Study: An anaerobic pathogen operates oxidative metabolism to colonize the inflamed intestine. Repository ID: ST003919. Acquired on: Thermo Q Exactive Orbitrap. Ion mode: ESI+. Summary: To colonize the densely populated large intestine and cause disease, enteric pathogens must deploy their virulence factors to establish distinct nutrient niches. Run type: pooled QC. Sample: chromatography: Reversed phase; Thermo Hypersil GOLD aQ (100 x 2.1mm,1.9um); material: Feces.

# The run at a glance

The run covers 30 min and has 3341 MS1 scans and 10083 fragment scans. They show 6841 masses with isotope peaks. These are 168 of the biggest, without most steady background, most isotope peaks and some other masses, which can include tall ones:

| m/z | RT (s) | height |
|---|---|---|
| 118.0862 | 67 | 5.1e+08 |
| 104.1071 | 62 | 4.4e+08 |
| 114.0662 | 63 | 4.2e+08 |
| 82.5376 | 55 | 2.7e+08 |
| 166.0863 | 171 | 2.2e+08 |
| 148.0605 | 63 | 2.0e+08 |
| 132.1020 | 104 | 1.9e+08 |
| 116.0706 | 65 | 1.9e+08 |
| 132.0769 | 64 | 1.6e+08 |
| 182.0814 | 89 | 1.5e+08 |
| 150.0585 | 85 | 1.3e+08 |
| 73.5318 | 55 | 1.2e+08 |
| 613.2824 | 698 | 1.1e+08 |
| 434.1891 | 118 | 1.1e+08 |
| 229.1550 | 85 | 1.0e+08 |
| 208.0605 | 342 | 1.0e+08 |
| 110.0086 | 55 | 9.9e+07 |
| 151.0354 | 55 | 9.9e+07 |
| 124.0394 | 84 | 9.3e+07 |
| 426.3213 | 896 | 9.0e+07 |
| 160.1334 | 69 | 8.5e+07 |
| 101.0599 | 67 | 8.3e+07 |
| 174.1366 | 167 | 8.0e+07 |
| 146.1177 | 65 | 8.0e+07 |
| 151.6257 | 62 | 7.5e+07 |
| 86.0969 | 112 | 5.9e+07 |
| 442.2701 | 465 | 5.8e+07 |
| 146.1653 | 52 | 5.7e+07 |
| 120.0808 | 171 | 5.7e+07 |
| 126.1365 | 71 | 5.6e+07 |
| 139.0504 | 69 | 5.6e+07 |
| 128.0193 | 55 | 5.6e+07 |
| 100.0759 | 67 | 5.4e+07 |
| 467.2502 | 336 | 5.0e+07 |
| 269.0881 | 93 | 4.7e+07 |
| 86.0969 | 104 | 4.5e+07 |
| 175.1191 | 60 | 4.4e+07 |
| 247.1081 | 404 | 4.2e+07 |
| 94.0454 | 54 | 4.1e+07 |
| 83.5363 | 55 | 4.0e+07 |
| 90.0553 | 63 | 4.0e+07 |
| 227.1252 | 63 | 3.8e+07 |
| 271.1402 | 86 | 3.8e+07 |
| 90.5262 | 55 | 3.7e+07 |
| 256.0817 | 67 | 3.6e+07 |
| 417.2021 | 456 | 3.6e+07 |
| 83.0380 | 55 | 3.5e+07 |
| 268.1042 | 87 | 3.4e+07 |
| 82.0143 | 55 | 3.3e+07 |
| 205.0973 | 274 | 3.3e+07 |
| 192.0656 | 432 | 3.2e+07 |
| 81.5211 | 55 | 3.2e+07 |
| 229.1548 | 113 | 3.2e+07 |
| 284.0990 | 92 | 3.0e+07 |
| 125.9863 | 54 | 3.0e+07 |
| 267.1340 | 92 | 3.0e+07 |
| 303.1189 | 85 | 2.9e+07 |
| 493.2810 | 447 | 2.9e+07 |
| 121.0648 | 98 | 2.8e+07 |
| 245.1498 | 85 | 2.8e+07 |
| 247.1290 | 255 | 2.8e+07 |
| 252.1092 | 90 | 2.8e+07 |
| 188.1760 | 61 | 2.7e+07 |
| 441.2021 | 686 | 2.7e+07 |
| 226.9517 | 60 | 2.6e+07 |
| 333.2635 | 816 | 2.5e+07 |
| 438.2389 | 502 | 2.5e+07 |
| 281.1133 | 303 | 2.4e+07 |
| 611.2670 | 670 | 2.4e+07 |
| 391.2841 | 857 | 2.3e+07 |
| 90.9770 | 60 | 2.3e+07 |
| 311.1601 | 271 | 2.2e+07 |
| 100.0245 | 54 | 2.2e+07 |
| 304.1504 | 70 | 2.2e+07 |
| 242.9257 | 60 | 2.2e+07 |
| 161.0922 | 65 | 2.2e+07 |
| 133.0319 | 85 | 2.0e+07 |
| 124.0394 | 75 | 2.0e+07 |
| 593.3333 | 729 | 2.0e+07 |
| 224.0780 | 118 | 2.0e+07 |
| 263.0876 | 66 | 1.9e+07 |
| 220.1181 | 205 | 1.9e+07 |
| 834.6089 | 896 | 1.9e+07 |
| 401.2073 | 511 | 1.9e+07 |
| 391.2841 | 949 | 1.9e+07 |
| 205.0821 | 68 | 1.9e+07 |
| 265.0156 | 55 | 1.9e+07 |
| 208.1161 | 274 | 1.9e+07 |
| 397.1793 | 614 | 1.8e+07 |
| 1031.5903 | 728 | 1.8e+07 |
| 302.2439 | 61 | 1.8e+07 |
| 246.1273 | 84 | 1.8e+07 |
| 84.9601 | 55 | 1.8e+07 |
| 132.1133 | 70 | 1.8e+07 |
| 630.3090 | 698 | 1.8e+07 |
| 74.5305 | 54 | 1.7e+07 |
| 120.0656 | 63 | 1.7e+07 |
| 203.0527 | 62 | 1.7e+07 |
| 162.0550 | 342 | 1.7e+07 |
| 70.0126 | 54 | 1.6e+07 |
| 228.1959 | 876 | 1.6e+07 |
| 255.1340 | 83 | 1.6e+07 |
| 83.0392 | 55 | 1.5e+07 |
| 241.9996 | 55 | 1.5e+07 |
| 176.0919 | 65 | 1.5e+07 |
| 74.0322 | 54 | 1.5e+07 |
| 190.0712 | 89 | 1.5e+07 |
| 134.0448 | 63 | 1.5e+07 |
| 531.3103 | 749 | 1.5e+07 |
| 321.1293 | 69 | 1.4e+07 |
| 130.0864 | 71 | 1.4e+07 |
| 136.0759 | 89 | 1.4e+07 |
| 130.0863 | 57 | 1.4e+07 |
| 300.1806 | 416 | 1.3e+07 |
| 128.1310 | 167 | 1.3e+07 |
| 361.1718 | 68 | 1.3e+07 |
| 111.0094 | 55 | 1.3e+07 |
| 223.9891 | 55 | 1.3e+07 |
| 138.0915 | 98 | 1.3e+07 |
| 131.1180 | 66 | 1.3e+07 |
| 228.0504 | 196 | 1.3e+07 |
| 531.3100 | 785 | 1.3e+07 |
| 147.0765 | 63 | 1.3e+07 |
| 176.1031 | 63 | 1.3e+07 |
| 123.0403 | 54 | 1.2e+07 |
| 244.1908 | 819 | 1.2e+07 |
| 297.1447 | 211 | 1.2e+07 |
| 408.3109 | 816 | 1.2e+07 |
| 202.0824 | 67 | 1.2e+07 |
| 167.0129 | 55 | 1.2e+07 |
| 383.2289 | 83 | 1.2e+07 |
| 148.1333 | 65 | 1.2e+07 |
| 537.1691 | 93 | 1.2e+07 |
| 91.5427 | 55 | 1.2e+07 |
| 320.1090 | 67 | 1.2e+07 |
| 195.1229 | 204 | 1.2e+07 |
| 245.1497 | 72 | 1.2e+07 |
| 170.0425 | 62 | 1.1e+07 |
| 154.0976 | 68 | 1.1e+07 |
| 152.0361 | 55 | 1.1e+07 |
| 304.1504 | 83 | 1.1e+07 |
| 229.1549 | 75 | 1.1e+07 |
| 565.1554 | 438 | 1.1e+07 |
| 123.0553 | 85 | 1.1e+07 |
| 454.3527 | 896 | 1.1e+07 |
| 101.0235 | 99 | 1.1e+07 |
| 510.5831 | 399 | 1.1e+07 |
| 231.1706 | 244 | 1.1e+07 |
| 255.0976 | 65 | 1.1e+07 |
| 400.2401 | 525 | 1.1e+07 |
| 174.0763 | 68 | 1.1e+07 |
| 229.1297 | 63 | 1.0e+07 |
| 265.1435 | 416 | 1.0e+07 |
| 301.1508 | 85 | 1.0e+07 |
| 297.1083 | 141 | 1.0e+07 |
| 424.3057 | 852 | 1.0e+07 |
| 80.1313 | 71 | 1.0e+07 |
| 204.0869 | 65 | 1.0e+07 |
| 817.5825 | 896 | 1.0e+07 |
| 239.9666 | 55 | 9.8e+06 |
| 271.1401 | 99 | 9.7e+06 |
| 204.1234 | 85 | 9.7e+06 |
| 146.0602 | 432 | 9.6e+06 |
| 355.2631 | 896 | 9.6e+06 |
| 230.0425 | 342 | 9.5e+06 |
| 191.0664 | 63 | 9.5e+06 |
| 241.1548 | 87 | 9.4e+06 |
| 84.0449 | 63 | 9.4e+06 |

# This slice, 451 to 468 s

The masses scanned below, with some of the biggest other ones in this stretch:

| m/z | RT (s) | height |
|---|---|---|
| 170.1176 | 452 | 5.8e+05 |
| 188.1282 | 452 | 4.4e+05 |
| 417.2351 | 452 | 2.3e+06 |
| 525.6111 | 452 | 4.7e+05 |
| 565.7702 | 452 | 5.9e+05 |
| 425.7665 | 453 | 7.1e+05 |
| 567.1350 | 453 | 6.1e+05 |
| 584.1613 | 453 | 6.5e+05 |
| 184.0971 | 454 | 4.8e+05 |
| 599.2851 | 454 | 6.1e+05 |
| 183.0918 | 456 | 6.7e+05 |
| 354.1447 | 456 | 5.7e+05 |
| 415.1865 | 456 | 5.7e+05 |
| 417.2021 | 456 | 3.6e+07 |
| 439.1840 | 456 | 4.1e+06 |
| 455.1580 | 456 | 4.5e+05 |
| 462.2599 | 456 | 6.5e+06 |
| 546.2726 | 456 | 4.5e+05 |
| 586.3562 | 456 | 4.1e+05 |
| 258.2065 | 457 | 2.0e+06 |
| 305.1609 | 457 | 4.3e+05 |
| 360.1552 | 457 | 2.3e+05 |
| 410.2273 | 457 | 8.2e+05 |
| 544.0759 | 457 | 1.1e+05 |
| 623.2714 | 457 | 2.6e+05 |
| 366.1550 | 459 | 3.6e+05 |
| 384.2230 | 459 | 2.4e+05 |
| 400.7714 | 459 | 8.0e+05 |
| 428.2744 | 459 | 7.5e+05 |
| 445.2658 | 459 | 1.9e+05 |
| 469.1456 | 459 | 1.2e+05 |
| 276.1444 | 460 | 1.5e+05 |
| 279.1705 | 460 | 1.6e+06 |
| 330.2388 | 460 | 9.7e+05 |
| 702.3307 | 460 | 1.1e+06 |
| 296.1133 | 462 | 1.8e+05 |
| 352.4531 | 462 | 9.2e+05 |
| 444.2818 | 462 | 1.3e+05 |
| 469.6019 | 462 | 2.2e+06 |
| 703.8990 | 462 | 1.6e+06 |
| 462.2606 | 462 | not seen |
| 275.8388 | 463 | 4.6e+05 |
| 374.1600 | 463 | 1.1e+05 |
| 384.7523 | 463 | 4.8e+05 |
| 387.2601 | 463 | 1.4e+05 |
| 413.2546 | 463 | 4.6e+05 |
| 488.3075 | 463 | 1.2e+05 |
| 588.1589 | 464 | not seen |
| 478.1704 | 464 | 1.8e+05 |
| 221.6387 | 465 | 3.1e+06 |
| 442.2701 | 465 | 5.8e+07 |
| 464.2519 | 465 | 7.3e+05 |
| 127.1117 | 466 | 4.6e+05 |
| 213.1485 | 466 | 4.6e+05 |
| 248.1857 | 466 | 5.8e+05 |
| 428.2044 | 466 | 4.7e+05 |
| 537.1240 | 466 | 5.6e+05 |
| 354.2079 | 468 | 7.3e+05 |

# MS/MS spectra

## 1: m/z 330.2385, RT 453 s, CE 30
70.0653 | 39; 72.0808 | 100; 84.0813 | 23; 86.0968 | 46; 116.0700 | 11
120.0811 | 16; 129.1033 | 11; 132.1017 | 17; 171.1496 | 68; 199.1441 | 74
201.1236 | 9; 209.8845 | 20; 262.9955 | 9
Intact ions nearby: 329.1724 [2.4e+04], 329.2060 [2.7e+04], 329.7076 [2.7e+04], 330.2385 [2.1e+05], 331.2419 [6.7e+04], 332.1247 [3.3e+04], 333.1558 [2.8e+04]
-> C16H32N3O4+; most likely C16H31N3O4 as [M+H]+. No structure assigned. (p = 0.95).
Ranked candidates for C16H31N3O4 [M+H]+: Val-Val-Leu, CC(C)CC(NC(=O)C(NC(=O)C(N)C(C)C)C(C)C)C(=O)O: 29%; Val-Val-Ile, CCC(C)C(NC(=O)C(NC(=O)C(N)C(C)C)C(C)C)C(=O)O: 18%; not listed: 53%
Annotated peaks: 201.1236 = C9H17N2O3+; 199.1441 = C10H19N2O2+; 171.1496 = C9H19N2O+; 132.1017 = C6H14NO2+; 129.1033 = C6H13N2O+; 120.0811 = C8H10N+; 116.0700 = C5H10NO2+; 86.0968 = C5H12N+; 84.0813 = C5H10N+; 72.0808 = C4H10N+; 70.0653 = C4H8N+

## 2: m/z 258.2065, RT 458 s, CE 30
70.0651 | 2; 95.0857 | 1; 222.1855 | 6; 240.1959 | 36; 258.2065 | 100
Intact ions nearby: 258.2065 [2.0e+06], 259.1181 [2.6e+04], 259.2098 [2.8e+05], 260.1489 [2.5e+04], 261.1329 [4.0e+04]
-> C14H28NO3+; most likely C14H27NO3 as [M+H]+. No structure assigned. (p = 0.95).
Ranked candidates for C14H27NO3 [M+H]+: CC1NC(CCCCCCCC(=O)O)CCC1O: 21%; not listed: 79%
Annotated peaks: 258.2065 = precursor; 240.1959 = C14H26NO2+; 222.1855 = C14H24NO+; 70.0651 = C4H8N+

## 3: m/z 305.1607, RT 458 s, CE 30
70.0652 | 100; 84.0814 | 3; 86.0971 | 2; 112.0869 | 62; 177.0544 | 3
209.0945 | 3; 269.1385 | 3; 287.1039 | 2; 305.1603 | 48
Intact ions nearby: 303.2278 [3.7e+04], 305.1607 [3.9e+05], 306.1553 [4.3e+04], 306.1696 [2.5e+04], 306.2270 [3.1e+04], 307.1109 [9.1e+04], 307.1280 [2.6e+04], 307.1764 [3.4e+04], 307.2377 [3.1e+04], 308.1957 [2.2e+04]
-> Best ion formula, uncertain: C15H21N4O3+. (p = 0.54).
Ranked candidates for C15H20N4O3 [M+H]+: COc1cc(C=CC(=O)NC2CCCN2C(=N)N)ccc1O (in silico): 13%; not listed: 87%
Annotated peaks: 305.1603 = precursor; 112.0869 = C5H10N3+; 70.0652 = C4H8N+

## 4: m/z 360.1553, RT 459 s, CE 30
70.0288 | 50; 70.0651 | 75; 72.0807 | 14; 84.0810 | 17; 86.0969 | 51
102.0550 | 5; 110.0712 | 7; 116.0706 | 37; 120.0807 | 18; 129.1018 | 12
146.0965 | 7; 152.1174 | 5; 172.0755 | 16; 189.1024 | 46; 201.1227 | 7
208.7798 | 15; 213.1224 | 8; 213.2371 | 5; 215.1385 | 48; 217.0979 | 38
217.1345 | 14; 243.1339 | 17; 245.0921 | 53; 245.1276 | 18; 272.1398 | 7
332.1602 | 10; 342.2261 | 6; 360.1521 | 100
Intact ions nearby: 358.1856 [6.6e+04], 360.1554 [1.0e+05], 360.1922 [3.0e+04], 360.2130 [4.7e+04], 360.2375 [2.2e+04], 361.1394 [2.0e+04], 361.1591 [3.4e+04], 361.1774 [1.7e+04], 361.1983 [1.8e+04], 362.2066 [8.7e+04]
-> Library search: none. Tentative formulas, best first: C18H22N3O5+, score 0.76. The first would be C18H21N3O5 as [M+H]+. If C18H22N3O5+: assigned product ions: 332.1602 C17H22N3O4+, 272.1398 C15H18N3O2+, 245.0921 C13H13N2O3+, 217.1345 C13H17N2O+, 217.0979 C12H13N2O2+, 201.1227 C9H17N2O3+, 189.1024 C11H13N2O+, 172.0755 C11H10NO+, 146.0965 C10H12N+, 129.1018 C6H13N2O+, 120.0807 C8H10N+, 116.0706 C5H10NO2+, 110.0712 C5H8N3+, 102.0550 C4H8NO2+, 86.0969 C5H12N+, 84.0810 C5H10N+, 72.0807 C4H10N+, 70.0651 C4H8N+, 70.0288 C3H4NO+. Losses from the precursor: CO to 332.1602.

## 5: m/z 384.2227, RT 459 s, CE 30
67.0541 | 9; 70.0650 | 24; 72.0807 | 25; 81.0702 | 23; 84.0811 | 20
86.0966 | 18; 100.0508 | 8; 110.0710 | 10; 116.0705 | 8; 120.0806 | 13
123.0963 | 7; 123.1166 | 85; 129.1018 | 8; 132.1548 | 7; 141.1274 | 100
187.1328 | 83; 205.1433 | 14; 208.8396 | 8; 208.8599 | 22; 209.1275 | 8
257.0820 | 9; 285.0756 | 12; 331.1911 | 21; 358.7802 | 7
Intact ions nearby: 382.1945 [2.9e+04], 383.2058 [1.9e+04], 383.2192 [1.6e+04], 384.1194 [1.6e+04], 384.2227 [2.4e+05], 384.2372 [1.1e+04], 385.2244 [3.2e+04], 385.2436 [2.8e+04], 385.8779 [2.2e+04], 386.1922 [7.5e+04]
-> The ion is C16H34NO9+. (p = 1.00).
Annotated peaks: 205.1433 = C10H21O4+; 187.1328 = C10H19O3+; 141.1274 = C9H17O+; 123.1166 = C9H15+; 81.0702 = C6H9+; 67.0541 = C5H7+

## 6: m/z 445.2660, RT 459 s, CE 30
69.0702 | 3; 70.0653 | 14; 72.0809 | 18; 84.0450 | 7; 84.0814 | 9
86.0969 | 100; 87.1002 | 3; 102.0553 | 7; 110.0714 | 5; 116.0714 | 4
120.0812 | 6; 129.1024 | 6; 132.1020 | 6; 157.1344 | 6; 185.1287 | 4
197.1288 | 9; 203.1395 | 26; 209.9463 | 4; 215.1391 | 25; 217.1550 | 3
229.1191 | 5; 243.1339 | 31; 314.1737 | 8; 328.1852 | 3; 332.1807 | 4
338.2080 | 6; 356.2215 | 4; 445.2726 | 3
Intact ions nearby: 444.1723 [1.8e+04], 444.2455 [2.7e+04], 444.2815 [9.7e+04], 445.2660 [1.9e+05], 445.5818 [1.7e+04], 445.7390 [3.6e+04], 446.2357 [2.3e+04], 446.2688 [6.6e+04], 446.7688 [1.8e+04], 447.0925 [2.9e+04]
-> C20H37N4O7+; most likely C20H36N4O7 as [M+H]+. No structure assigned. (p = 0.92).
Ranked candidates for C20H36N4O7 [M+H]+: CCC(C)C(NC(=O)C(C)NC(=O)C(CCC(=O)O)NC(=O)C(N)CC(C)C)C(=O)O (in silico): 10%; not listed: 90%
Annotated peaks: 338.2080 = C17H28N3O4+; 243.1339 = C11H19N2O4+; 229.1191 = C10H17N2O4+; 215.1391 = C10H19N2O3+; 203.1395 = C9H19N2O3+; 197.1288 = C10H17N2O2+; 185.1287 = C9H17N2O2+; 157.1344 = C8H17N2O+; 132.1020 = C6H14NO2+; 129.1024 = C6H13N2O+; 120.0812 = C8H10N+; 116.0714 = C5H10NO2+; 110.0714 = C5H8N3+; 102.0553 = C4H8NO2+; 86.0969 = C5H12N+; 84.0814 = C5H10N+; 84.0450 = C4H6NO+; 72.0809 = C4H10N+; 70.0653 = C4H8N+

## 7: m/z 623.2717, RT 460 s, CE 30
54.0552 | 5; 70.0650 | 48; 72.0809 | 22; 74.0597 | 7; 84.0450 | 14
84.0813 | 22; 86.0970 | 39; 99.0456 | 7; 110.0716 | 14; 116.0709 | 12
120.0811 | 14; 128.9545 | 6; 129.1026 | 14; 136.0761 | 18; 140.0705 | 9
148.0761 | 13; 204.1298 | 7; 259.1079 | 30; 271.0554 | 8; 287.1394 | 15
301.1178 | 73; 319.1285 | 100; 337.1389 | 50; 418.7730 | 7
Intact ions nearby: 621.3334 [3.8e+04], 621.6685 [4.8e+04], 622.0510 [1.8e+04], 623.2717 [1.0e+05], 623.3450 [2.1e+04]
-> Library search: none. Formula: undetermined. By mass alone: 140.0705 C7H10NO2+, 136.0761 C8H10NO+, 129.1026 C6H13N2O+, 120.0811 C8H10N+, 116.0709 C5H10NO2+, 110.0716 C5H8N3+, 86.0970 C5H12N+, 84.0813 C5H10N+, 84.0450 C4H6NO+, 74.0597 C3H8NO+, 72.0809 C4H10N+, 70.0650 C4H8N+. Commonly read as 136.0761 (tyrosine immonium), 86.0970 (leucine or isoleucine immonium), 84.0813 (lysine or pipecolate immonium), though other structures fit.

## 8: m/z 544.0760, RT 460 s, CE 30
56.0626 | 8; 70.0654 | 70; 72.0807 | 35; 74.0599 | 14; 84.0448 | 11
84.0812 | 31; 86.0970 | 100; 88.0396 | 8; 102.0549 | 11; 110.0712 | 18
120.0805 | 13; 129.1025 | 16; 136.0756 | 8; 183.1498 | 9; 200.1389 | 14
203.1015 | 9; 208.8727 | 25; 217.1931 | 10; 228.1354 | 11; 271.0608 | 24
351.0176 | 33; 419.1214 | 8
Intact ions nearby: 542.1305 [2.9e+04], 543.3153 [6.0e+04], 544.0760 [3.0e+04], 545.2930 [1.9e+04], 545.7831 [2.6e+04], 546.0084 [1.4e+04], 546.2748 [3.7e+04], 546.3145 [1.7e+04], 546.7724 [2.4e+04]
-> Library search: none. Formula: undetermined. By mass alone: 136.0756 C8H10NO+, 129.1025 C6H13N2O+, 120.0805 C8H10N+, 110.0712 C5H8N3+, 102.0549 C4H8NO2+, 88.0396 C3H6NO2+, 86.0970 C5H12N+, 84.0812 C5H10N+, 84.0448 C4H6NO+, 74.0599 C3H8NO+, 72.0807 C4H10N+, 70.0654 C4H8N+. Commonly read as 110.0712 (histidine immonium), 86.0970 (leucine or isoleucine immonium), 84.0812 (lysine or pipecolate immonium), though other structures fit.

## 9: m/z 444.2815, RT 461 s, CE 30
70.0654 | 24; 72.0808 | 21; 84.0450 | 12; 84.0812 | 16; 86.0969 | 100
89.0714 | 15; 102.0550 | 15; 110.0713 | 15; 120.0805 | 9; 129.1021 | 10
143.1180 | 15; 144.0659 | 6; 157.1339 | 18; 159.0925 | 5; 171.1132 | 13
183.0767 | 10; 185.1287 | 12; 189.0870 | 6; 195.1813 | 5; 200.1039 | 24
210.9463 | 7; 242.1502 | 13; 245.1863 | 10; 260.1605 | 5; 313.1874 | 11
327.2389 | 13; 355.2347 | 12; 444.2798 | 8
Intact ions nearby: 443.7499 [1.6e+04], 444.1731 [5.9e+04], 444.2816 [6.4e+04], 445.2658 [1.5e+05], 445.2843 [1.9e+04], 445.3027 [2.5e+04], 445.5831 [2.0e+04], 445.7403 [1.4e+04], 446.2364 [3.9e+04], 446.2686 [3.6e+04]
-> Best ion formula, uncertain: C20H38N5O6+. (p = 0.65) The spectrum may be mixed.
Annotated peaks: 444.2798 = precursor; 355.2347 = C17H31N4O4+; 327.2389 = C16H31N4O3+; 313.1874 = C14H25N4O4+; 260.1605 = C11H22N3O4+; 245.1863 = C12H25N2O3+; 242.1502 = C11H20N3O3+; 200.1039 = C8H14N3O3+; 189.0870 = C7H13N2O4+; 185.1287 = C9H17N2O2+; 183.0767 = C8H11N2O3+; 171.1132 = C8H15N2O2+; 159.0925 = C10H11N2+; 157.1339 = C8H17N2O+; 144.0659 = C6H10NO3+; 143.1180 = C7H15N2O+; 129.1021 = C6H13N2O+; 120.0805 = C8H10N+; 110.0713 = C5H8N3+; 102.0550 = C4H8NO2+; 89.0714 = C3H9N2O+; 86.0969 = C5H12N+; 84.0812 = C5H10N+; 84.0450 = C4H6NO+; 72.0808 = C4H10N+; 70.0654 = C4H8N+

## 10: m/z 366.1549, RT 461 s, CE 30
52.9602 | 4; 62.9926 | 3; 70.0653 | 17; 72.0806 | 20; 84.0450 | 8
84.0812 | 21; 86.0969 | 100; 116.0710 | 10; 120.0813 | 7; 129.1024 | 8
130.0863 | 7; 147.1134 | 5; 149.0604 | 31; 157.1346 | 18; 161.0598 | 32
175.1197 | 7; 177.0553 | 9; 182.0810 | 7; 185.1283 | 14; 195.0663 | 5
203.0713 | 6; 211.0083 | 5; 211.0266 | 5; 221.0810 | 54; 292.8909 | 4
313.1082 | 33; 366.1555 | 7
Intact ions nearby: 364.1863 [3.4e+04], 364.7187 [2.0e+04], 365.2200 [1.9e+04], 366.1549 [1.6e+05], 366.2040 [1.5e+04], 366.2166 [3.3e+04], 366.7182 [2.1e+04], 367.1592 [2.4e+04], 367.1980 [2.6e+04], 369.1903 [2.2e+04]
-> The ion is C18H24NO7+. (p = 1.00).
Annotated peaks: 366.1555 = precursor; 313.1082 = C18H17O5+; 221.0810 = C12H13O4+; 203.0713 = C12H11O3+; 195.0663 = C10H11O4+; 182.0810 = C9H12NO3+; 177.0553 = C10H9O3+; 161.0598 = C10H9O2+; 149.0604 = C9H9O2+

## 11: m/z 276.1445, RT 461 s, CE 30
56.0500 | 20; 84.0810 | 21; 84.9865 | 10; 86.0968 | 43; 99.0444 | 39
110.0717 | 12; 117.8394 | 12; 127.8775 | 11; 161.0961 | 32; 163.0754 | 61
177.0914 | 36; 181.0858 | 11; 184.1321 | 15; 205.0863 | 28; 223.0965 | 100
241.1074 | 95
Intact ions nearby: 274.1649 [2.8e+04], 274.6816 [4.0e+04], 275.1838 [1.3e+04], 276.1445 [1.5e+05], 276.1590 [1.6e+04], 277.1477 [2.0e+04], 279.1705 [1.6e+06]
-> The ion is C12H22NO6+. (p = 0.94).
Annotated peaks: 241.1074 = C12H17O5+; 223.0965 = C12H15O4+; 205.0863 = C12H13O3+; 181.0858 = C10H13O3+; 177.0914 = C11H13O2+; 163.0754 = C10H11O2+; 161.0961 = C11H13O+; 99.0444 = C5H7O2+

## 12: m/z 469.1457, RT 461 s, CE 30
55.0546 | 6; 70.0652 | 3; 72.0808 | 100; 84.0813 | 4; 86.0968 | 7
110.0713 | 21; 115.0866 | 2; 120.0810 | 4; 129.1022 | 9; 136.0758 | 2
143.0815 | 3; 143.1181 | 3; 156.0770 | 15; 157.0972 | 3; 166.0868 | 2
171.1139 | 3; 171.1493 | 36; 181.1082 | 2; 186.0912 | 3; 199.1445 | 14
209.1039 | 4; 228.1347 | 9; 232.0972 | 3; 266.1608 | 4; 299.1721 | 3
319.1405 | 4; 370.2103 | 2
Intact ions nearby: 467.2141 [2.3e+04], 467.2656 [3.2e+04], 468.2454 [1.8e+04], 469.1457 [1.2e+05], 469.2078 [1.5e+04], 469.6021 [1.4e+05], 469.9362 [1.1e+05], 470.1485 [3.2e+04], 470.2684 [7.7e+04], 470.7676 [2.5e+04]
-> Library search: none. Formula: undetermined. By mass alone: 171.1493 C9H19N2O+, 156.0770 C6H10N3O2+, 129.1022 C6H13N2O+, 110.0713 C5H8N3+, 86.0968 C5H12N+, 72.0808 C4H10N+, 55.0546 C4H7+. Commonly read as 110.0713 (histidine immonium), though other structures fit. The spectrum may be mixed.

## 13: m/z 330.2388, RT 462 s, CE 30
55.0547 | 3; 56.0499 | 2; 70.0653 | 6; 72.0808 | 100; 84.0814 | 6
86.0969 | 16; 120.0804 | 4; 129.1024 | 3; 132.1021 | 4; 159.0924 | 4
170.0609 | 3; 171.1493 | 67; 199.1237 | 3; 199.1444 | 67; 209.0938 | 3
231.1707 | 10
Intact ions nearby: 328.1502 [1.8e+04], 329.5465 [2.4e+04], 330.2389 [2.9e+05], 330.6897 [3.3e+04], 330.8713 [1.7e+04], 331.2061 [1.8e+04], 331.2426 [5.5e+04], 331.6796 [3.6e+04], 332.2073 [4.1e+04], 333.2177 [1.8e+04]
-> C16H32N3O4+; most likely C16H31N3O4 as [M+H]+. No structure assigned. (p = 0.98).
Ranked candidates for C16H31N3O4 [M+H]+: Val-Val-Leu, CC(C)CC(NC(=O)C(NC(=O)C(N)C(C)C)C(C)C)C(=O)O: 29%; Val-Val-Ile, CCC(C)C(NC(=O)C(NC(=O)C(N)C(C)C)C(C)C)C(=O)O: 18%; not listed: 53%
Annotated peaks: 231.1707 = C11H23N2O3+; 199.1444 = C10H19N2O2+; 171.1493 = C9H19N2O+; 86.0969 = C5H12N+; 84.0814 = C5H10N+; 72.0808 = C4H10N+; 70.0653 = C4H8N+

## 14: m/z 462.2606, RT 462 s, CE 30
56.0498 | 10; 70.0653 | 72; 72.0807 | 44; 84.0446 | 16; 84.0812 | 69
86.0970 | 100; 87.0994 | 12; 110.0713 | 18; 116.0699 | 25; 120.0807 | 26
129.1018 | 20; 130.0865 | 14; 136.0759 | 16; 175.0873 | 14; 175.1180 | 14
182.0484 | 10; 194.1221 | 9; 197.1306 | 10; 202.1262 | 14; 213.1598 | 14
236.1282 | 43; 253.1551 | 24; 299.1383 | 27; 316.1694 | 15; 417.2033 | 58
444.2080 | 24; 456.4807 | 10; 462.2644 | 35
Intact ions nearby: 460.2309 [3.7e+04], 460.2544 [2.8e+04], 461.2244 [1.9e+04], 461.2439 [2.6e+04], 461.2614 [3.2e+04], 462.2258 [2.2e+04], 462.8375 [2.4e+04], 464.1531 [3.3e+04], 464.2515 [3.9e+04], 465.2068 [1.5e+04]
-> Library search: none. Tentative formulas, best first: C24H36N3O6+, score 0.13. Losses from the precursor: C2H7N to 417.2033. By mass alone: 136.0759 C8H10NO+, 130.0865 C6H12NO2+, 120.0807 C8H10N+, 110.0713 C5H8N3+, 86.0970 C5H12N+, 84.0812 C5H10N+, 84.0446 C4H6NO+, 72.0807 C4H10N+, 70.0653 C4H8N+, 56.0498 C3H6N+. Commonly read as 136.0759 (tyrosine immonium), 120.0807 (phenylalanine immonium), 110.0713 (histidine immonium), though other structures fit.

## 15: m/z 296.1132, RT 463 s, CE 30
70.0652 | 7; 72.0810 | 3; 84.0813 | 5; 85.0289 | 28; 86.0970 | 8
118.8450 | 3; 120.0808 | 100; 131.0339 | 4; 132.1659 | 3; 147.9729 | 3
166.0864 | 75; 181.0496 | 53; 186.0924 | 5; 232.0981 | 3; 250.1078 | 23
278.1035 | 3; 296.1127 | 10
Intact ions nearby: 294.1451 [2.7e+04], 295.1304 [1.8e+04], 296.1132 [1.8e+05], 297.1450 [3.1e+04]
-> C14H18NO6+; most likely C14H17NO6 as [M+H]+. No structure assigned. (p = 0.95).
Ranked candidates for C14H17NO6 [M+H]+: O=C(CCC(O)C(=O)O)NC(Cc1ccccc1)C(=O)O (in silico): 20%; 2-[[(1R)-1-carboxy-2-phenylethyl]amino]pentanedioic acid, O=C(O)CCC(NC(Cc1ccccc1)C(=O)O)C(=O)O: 3%; not listed: 77%
Annotated peaks: 296.1127 = precursor; 250.1078 = C13H16NO4+; 186.0924 = C12H12NO+; 181.0496 = C9H9O4+; 166.0864 = C9H12NO2+; 131.0339 = C5H7O4+; 120.0808 = C8H10N+; 86.0970 = C5H12N+; 85.0289 = C4H5O2+; 84.0813 = C5H10N+; 70.0652 = C4H8N+

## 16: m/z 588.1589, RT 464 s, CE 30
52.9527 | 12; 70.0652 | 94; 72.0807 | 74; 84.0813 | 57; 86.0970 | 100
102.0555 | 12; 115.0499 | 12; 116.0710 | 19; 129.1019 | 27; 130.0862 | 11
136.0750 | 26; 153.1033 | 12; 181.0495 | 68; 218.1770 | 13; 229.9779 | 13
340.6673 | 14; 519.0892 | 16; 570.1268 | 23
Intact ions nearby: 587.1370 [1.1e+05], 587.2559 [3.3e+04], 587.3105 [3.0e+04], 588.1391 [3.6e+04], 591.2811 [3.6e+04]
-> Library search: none. Formula: undetermined. By mass alone: 130.0862 C6H12NO2+, 129.1019 C6H13N2O+, 116.0710 C5H10NO2+, 115.0499 C4H7N2O2+, 102.0555 C4H8NO2+, 86.0970 C5H12N+, 84.0813 C5H10N+, 72.0807 C4H10N+, 70.0652 C4H8N+. Commonly read as 86.0970 (leucine or isoleucine immonium), 84.0813 (lysine or pipecolate immonium), 70.0652 (proline immonium), though other structures fit.

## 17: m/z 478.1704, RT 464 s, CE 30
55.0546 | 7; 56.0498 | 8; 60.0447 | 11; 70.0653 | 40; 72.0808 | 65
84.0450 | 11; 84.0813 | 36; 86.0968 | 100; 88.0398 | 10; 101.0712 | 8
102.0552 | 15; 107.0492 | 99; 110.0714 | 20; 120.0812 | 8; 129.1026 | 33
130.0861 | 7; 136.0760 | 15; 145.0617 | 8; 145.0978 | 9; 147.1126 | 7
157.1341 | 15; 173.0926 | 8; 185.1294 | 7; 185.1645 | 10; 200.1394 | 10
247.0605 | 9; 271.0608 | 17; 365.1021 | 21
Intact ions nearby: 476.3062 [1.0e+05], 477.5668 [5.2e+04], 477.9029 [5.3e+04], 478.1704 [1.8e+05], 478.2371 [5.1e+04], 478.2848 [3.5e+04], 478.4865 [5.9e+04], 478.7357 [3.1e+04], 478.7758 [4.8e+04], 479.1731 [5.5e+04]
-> The ion is C23H28NO10+. (p = 0.98).
Annotated peaks: 365.1021 = C21H17O6+; 271.0608 = C15H11O5+; 247.0605 = C13H11O5+; 107.0492 = C7H7O+; 55.0546 = C4H7+

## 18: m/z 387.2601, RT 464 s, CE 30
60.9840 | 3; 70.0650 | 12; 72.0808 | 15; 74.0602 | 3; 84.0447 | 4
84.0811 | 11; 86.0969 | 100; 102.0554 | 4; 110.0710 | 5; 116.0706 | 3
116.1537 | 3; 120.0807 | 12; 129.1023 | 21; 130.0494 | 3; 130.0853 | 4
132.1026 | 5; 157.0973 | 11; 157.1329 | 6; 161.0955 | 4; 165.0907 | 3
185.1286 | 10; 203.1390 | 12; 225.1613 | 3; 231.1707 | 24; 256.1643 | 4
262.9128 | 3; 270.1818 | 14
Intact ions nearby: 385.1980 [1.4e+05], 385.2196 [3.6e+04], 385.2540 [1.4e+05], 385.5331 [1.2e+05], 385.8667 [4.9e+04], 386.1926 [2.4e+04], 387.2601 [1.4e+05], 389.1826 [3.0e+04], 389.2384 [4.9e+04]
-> C18H35N4O5+; most likely C18H34N4O5 as [M+H]+. No structure assigned. (p = 0.96).
Annotated peaks: 270.1818 = C13H24N3O3+; 231.1707 = C11H23N2O3+; 203.1390 = C9H19N2O3+; 185.1286 = C9H17N2O2+; 161.0955 = C11H13O+; 157.1329 = C8H17N2O+; 157.0973 = C7H13N2O2+; 132.1026 = C6H14NO2+; 129.1023 = C6H13N2O+; 120.0807 = C8H10N+; 110.0710 = C5H8N3+; 86.0969 = C5H12N+; 84.0811 = C5H10N+; 72.0808 = C4H10N+; 70.0650 = C4H8N+

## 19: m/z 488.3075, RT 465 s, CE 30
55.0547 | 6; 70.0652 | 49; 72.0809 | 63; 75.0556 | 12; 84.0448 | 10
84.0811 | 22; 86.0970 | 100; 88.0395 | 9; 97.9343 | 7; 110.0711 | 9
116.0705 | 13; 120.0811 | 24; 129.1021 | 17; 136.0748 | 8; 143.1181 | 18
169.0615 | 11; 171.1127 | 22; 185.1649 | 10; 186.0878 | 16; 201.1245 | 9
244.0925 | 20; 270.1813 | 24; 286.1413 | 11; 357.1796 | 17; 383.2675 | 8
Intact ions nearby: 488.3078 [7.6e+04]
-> C22H42N5O7+; most likely C22H41N5O7 as [M+H]+. No structure assigned. (p = 0.95).
Annotated peaks: 357.1796 = C17H27NO7+•; 286.1413 = C14H22O6+•; 270.1813 = C13H24N3O3+; 244.0925 = C9H14N3O5+; 201.1245 = C9H17N2O3+; 186.0878 = C7H12N3O3+; 185.1649 = C10H21N2O+; 171.1127 = C8H15N2O2+; 169.0615 = C7H9N2O3+; 143.1181 = C7H15N2O+; 129.1021 = C6H13N2O+; 120.0811 = C8H10N+; 116.0705 = C5H10NO2+; 110.0711 = C5H8N3+; 88.0395 = C3H6NO2+; 86.0970 = C5H12N+; 84.0811 = C5H10N+; 84.0448 = C4H6NO+; 75.0556 = C2H7N2O+; 72.0809 = C4H10N+; 70.0652 = C4H8N+; 55.0547 = C4H7+

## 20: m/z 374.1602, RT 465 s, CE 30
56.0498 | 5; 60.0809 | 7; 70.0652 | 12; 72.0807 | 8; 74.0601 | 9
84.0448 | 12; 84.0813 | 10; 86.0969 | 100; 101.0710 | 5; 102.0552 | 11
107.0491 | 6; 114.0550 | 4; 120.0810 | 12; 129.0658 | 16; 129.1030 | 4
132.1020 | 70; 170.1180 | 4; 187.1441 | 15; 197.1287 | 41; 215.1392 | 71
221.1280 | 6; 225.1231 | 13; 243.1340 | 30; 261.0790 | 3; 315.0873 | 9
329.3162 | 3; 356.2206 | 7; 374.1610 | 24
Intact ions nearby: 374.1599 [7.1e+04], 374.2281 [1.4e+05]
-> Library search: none. Formula: undetermined. By mass alone: 132.1020 C6H14NO2+, 129.0658 C5H9N2O2+, 120.0810 C8H10N+, 107.0491 C7H7O+, 102.0552 C4H8NO2+, 86.0969 C5H12N+, 84.0813 C5H10N+, 84.0448 C4H6NO+, 74.0601 C3H8NO+, 72.0807 C4H10N+, 70.0652 C4H8N+, 60.0809 C3H10N+. Commonly read as 86.0969 (leucine or isoleucine immonium), though other structures fit. The spectrum may be mixed.

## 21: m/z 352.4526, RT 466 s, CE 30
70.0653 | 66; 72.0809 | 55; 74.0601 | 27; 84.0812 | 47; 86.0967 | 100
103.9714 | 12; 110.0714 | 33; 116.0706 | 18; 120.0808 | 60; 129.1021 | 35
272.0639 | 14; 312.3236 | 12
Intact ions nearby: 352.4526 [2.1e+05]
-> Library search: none. Formula: undetermined. By mass alone: 129.1021 C6H13N2O+, 120.0808 C8H10N+, 116.0706 C5H10NO2+, 110.0714 C5H8N3+, 86.0967 C5H12N+, 84.0812 C5H10N+, 74.0601 C3H8NO+, 72.0809 C4H10N+, 70.0653 C4H8N+. Commonly read as 120.0808 (phenylalanine immonium), 110.0714 (histidine immonium), 86.0967 (leucine or isoleucine immonium), though other structures fit.

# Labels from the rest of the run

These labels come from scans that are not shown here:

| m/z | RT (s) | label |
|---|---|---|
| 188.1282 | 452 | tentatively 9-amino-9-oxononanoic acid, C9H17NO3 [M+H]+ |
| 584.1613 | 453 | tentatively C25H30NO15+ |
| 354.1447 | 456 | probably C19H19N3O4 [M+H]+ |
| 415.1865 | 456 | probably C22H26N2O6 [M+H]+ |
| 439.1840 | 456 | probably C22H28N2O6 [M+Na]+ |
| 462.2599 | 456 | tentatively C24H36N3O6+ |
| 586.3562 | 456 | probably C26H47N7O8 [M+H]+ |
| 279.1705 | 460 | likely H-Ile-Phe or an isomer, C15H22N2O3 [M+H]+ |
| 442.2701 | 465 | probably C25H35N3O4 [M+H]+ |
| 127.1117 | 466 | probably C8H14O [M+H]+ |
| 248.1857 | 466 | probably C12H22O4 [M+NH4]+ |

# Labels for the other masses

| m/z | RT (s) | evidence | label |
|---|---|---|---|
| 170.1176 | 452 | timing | probably [M+H-H2O]+ of the molecule that gives 188.1282 (tentatively 9-amino-9-oxononanoic acid) |
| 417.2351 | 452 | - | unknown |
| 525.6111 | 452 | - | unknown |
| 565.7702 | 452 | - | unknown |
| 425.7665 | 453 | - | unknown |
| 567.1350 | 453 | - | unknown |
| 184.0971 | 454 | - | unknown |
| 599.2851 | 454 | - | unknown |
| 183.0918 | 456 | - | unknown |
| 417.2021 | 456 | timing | probably [M+H]+ of the molecule that gives 439.1840 (C22H28N2O6) |
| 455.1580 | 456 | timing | probably [M+K]+ of the molecule that gives 439.1840 (C22H28N2O6) |
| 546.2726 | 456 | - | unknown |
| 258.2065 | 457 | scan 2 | probably C14H27NO3 [M+H]+ |
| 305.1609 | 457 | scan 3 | tentatively C15H21N4O3+ |
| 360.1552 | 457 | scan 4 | unknown |
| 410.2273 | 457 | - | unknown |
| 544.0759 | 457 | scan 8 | unknown |
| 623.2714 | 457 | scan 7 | unknown |
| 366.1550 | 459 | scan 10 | C18H24NO7+ |
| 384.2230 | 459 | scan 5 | C16H34NO9+ |
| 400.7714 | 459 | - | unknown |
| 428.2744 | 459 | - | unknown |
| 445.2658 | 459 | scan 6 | probably C20H36N4O7 [M+H]+ |
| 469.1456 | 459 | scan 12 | unknown |
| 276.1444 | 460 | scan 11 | C12H22NO6+ |
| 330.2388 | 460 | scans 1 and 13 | probably C16H31N3O4 [M+H]+ |
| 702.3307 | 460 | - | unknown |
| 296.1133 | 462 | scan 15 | probably C14H17NO6 [M+H]+ |
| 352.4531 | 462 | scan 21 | unknown |
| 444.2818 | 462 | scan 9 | tentatively C20H38N5O6+ (the spectrum may be mixed) |
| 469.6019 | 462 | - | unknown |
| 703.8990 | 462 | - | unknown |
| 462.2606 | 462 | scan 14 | unknown |
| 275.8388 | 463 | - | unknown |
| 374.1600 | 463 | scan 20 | unknown |
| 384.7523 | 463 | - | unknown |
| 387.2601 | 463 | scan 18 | probably C18H34N4O5 [M+H]+ |
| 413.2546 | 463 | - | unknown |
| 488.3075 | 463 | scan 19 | probably C22H41N5O7 [M+H]+ |
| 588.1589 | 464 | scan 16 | unknown |
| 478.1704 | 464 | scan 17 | C23H28NO10+ |
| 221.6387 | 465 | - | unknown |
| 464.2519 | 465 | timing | probably [M+Na]+ of the molecule that gives 442.2701 (C25H35N3O4) |
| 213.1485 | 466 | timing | probably [M+H-H2O]+ of the molecule that gives 248.1857 (C12H22O4) |
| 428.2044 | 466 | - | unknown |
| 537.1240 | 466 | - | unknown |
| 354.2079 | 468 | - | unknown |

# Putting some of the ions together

- At 452 s, 2 masses probably come from one molecule, tentatively 9-amino-9-oxononanoic acid (C9H17NO3): 188.1282 [M+H]+ and 170.1176 [M+H-H2O]+.
- At 456 s, 3 masses probably come from one molecule, C22H28N2O6: 439.1840 [M+Na]+, 417.2021 [M+H]+ and 455.1580 [M+K]+.
- At 465 s, 2 masses probably come from one molecule, C25H35N3O4: 442.2701 [M+H]+ and 464.2519 [M+Na]+.
- At 466 s, 2 masses probably come from one molecule, C12H22O4: 248.1857 [M+NH4]+ and 213.1485 [M+H-H2O]+.